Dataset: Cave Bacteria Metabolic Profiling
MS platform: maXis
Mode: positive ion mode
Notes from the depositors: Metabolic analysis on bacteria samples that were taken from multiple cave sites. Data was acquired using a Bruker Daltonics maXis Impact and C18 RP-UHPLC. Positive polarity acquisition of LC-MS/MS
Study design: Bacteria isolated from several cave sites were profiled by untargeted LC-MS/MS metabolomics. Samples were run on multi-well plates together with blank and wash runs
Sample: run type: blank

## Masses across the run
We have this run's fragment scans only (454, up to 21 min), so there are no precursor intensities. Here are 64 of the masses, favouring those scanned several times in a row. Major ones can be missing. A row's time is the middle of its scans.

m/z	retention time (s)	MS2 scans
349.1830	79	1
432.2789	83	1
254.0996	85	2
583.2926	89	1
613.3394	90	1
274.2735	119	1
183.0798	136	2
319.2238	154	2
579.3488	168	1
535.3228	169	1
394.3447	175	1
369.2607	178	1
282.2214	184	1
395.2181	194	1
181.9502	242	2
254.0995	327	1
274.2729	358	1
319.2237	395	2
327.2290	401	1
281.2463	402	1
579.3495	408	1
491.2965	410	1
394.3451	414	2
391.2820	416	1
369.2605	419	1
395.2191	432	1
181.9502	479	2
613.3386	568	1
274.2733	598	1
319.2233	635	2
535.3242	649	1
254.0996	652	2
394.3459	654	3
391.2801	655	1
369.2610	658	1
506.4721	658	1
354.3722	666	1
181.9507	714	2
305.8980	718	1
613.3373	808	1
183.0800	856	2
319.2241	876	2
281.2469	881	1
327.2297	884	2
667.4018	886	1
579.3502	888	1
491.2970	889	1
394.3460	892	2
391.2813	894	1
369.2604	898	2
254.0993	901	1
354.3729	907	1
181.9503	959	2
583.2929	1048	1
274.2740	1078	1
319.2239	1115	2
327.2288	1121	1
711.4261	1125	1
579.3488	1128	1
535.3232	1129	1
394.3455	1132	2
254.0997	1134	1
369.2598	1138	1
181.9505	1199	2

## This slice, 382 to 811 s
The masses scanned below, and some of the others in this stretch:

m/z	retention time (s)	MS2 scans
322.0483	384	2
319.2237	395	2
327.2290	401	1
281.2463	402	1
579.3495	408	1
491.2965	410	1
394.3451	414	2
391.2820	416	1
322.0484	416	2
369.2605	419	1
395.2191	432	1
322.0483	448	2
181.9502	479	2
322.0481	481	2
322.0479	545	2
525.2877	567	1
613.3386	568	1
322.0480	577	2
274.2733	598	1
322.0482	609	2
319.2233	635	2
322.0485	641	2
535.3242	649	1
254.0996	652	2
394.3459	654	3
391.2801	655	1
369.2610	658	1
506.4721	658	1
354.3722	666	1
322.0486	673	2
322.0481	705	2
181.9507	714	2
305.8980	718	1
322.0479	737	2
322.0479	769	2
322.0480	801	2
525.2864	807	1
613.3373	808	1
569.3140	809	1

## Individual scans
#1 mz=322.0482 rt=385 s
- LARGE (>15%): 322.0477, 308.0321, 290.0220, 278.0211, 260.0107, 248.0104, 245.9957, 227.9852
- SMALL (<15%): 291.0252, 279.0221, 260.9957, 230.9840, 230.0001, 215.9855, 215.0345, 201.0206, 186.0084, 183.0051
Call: Mass differences fit CH4O to 290.0220. Ranked ion formulas (unconfirmed): C13H12N3O5S+, score 0.55. Top candidate: [M+H]+ of C13H11N3O5S. Under C13H12N3O5S+: assigned ions: 308.0321 C12H10N3O5S+, 278.0211 C11H8N3O4S+.

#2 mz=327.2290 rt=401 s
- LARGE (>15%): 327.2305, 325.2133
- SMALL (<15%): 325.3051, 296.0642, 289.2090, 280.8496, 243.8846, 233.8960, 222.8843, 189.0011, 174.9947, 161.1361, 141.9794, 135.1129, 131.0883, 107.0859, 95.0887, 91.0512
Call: Composition C20H32NaO2+; not identified further. This ion alone may not settle the call.

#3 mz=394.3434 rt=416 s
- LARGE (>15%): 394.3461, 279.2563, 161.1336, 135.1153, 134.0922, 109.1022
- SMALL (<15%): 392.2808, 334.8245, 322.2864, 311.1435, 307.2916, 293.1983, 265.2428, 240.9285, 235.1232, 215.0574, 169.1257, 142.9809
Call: Tentative composition C28H44N+. This scan alone may not settle the call.

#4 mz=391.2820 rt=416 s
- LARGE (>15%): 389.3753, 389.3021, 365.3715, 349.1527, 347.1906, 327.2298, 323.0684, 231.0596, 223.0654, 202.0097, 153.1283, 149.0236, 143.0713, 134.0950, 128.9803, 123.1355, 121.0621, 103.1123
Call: Tentative composition C24H39O4+. This scan alone may not settle the call. Much of the strong signal is not assigned to this ion.

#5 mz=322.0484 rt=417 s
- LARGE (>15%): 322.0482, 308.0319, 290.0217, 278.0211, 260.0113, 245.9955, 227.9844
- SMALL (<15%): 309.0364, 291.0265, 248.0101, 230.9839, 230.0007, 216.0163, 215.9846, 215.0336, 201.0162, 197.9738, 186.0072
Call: Mass differences fit CH4O to 290.0217. Ranked ion formulas (unconfirmed): C15H13ClNO5+, score 0.19.

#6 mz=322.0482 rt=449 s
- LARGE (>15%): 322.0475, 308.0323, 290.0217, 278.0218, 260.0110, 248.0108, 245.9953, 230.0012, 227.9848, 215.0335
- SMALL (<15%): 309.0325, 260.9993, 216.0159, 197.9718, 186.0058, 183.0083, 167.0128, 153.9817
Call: Mass differences fit CH4O to 290.0217. Ranked ion formulas (unconfirmed): C13H12N3O5S+, score 0.50.

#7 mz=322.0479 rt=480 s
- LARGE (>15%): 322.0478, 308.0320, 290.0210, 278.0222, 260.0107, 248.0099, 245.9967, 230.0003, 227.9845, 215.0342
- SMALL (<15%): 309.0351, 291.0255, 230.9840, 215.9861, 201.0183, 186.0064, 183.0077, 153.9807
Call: Mass differences fit CH4O to 290.0210, C3H9NO2 to 230.9840. Ranked ion formulas (unconfirmed): C13H12N3O5S+, score 0.47; C15H13ClNO5+, score 0.08.

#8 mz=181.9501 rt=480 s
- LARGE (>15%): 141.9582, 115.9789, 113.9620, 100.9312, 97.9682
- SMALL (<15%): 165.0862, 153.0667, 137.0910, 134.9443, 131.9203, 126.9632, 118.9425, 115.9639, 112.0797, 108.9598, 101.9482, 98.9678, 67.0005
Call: Reads as inorganic or metal-containing ion. This scan alone may not settle the call.

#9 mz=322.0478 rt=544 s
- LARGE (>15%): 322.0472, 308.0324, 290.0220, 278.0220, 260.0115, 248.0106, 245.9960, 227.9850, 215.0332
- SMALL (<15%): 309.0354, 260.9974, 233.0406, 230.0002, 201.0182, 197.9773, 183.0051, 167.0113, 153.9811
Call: Mass differences fit CH4O to 290.0220. Ranked ion formulas (unconfirmed): C13H12N3O5S+, score 0.44.

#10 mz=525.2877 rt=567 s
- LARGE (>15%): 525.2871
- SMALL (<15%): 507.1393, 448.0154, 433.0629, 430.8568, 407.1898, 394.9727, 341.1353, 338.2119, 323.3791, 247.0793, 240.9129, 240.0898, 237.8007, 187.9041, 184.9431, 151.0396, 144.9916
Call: Tentative composition C22H46NaO12+. This ion alone may not settle the call.

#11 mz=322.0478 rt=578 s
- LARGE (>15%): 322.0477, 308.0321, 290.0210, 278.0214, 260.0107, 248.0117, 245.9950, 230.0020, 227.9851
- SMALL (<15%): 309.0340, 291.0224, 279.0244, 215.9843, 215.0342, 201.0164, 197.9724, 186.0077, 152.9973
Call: Mass differences fit CH4O to 290.0210. Ranked ion formulas (unconfirmed): C13H12N3O5S+, score 0.39.

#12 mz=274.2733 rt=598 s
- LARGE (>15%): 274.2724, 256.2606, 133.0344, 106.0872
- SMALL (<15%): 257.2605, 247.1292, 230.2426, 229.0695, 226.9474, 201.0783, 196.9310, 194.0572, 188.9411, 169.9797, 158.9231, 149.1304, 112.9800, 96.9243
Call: Assigned ions: 256.2606 C16H34NO+, 106.0872 C4H12NO2+. Tentative composition C16H36NO2+. Much of the strong signal is not assigned to this ion.

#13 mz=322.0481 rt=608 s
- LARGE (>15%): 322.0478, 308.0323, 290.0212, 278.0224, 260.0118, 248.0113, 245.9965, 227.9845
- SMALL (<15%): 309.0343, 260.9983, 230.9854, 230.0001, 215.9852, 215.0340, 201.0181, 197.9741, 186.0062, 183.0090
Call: Mass differences fit CH4O to 290.0212. Ranked ion formulas (unconfirmed): C13H12N3O5S+, score 0.55. Top candidate: [M+H]+ of C13H11N3O5S. Under C13H12N3O5S+: fragment formulas: 308.0323 C12H10N3O5S+, 290.0212 C12H8N3O4S+, 278.0224 C11H8N3O4S+, 260.0118 C11H6N3O3S+, 248.0113 C10H6N3O3S+, 215.0340 C12H7O4+.

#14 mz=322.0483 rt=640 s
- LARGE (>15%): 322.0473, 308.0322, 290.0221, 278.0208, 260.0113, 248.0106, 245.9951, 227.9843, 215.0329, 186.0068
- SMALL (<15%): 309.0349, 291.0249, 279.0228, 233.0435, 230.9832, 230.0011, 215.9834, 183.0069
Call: Mass differences fit CH4O to 290.0221. Ranked ion formulas (unconfirmed): C13H12N3O5S+, score 0.58. Top candidate: [M+H]+ of C13H11N3O5S.

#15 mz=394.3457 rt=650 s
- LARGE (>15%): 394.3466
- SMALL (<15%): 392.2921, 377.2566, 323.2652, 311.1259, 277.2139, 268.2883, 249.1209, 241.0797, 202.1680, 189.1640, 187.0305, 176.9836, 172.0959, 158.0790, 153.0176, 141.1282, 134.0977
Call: Tentative composition C28H44N+. This scan alone may not settle the call.

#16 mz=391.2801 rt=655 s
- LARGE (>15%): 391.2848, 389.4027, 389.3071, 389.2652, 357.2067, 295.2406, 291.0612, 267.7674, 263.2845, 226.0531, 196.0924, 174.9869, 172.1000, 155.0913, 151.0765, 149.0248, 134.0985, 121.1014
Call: Tentative composition C24H39O4+. This scan alone may not settle the call. Much of the strong signal is not assigned to this ion.

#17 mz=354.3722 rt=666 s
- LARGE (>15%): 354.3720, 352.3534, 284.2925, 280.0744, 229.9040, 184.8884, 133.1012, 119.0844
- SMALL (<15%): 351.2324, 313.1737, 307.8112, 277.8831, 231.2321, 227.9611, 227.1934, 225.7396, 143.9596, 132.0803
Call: Composition C23H48NO+; not identified further. This scan alone may not settle the call. Much of the strong signal is not assigned to this ion.

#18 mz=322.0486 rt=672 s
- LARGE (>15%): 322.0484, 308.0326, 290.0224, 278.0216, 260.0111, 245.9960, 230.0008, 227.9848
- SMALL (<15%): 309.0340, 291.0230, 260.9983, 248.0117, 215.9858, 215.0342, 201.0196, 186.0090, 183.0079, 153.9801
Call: Mass differences fit CH4O to 290.0224. Ranked ion formulas (unconfirmed): C13H12N3O5S+, score 0.59. Top candidate: [M+H]+ of C13H11N3O5S. Under C13H12N3O5S+: assigned ions: 308.0326 C12H10N3O5S+, 278.0216 C11H8N3O4S+.

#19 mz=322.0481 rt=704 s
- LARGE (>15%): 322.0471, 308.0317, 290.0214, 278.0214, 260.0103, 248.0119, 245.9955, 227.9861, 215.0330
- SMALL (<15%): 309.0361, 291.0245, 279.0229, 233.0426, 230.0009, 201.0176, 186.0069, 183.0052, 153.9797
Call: Mass differences fit CH4O to 290.0214. Ranked ion formulas (unconfirmed): C13H12N3O5S+, score 0.52. Top candidate: [M+H]+ of C13H11N3O5S.

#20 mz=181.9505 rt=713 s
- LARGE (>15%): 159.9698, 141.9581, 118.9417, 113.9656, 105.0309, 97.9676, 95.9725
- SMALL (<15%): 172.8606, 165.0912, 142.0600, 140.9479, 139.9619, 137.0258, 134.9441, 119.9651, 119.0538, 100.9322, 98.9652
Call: Reads as inorganic or metal-containing ion. This scan alone may not settle the call.

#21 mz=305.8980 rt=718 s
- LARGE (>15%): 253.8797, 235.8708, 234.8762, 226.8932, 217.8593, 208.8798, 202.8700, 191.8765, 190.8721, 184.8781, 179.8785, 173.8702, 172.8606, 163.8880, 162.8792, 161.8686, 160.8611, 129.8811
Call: Unassigned.

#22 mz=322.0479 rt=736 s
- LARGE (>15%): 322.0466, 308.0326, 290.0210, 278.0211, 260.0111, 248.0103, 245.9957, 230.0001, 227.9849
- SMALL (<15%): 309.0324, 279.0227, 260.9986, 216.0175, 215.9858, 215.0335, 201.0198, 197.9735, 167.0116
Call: Mass differences fit CH4O to 290.0210. Ranked ion formulas (unconfirmed): C13H12N3O5S+, score 0.45.

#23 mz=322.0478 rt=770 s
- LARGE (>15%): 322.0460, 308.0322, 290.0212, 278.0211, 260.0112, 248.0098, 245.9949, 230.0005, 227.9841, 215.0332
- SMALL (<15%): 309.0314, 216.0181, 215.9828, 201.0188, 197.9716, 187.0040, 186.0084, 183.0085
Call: Mass differences fit CH4O to 290.0212. Ranked ion formulas (unconfirmed): C13H12N3O5S+, score 0.37.

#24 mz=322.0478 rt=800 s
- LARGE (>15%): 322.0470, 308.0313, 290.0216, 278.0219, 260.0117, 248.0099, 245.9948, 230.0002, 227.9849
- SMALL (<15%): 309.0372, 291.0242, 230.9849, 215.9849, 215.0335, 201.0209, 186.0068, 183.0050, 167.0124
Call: Mass differences fit CH4O to 290.0216. Ranked ion formulas (unconfirmed): C13H12N3O5S+, score 0.46.

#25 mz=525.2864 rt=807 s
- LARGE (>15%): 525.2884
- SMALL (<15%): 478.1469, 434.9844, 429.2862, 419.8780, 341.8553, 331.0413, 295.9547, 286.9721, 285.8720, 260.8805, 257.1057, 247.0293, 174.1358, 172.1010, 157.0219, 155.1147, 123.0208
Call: Tentative composition C22H46NaO12+. This ion alone may not settle the call.

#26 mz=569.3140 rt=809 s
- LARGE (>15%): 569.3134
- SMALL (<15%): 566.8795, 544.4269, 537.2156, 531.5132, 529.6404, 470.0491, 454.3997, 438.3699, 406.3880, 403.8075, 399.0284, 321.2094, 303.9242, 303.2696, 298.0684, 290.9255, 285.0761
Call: Tentative composition C24H50NaO13+. This ion alone may not settle the call.

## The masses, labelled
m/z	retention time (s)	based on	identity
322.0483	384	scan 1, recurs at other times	no label (perhaps background, or a peak's tail)
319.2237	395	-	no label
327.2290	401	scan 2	probably C20H32NaO2+
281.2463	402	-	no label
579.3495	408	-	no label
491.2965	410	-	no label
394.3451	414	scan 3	tentatively C28H44N+
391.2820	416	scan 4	tentatively C24H39O4+ (the spectrum may be mixed)
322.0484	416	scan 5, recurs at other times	no label (perhaps background, or a peak's tail)
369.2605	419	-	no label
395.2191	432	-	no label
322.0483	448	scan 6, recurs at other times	no label (perhaps background, or a peak's tail)
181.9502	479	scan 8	probably an inorganic or metal-containing ion
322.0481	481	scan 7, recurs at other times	no label (perhaps background, or a peak's tail)
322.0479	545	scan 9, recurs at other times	no label (perhaps background, or a peak's tail)
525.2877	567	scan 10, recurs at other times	tentatively C22H46NaO12+ (perhaps background, or a peak's tail)
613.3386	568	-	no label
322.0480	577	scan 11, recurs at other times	no label (perhaps background, or a peak's tail)
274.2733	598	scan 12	tentatively C16H36NO2+ (the spectrum may be mixed)
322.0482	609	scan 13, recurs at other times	no label (perhaps background, or a peak's tail)
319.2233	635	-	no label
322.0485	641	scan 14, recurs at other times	no label (perhaps background, or a peak's tail)
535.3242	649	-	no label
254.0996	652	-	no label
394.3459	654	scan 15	tentatively C28H44N+
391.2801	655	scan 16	tentatively C24H39O4+ (the spectrum may be mixed)
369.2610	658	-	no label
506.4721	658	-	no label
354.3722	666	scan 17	probably C23H48NO+ (the spectrum may be mixed)
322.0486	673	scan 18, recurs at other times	no label (perhaps background, or a peak's tail)
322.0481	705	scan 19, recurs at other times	no label (perhaps background, or a peak's tail)
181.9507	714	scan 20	probably an inorganic or metal-containing ion
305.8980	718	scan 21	no label
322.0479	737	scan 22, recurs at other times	no label (perhaps background, or a peak's tail)
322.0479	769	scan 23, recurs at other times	no label (perhaps background, or a peak's tail)
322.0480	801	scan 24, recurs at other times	no label (perhaps background, or a peak's tail)
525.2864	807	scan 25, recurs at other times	tentatively C22H46NaO12+ (perhaps background, or a peak's tail)
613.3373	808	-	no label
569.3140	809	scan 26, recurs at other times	tentatively C24H50NaO13+ (perhaps background, or a peak's tail)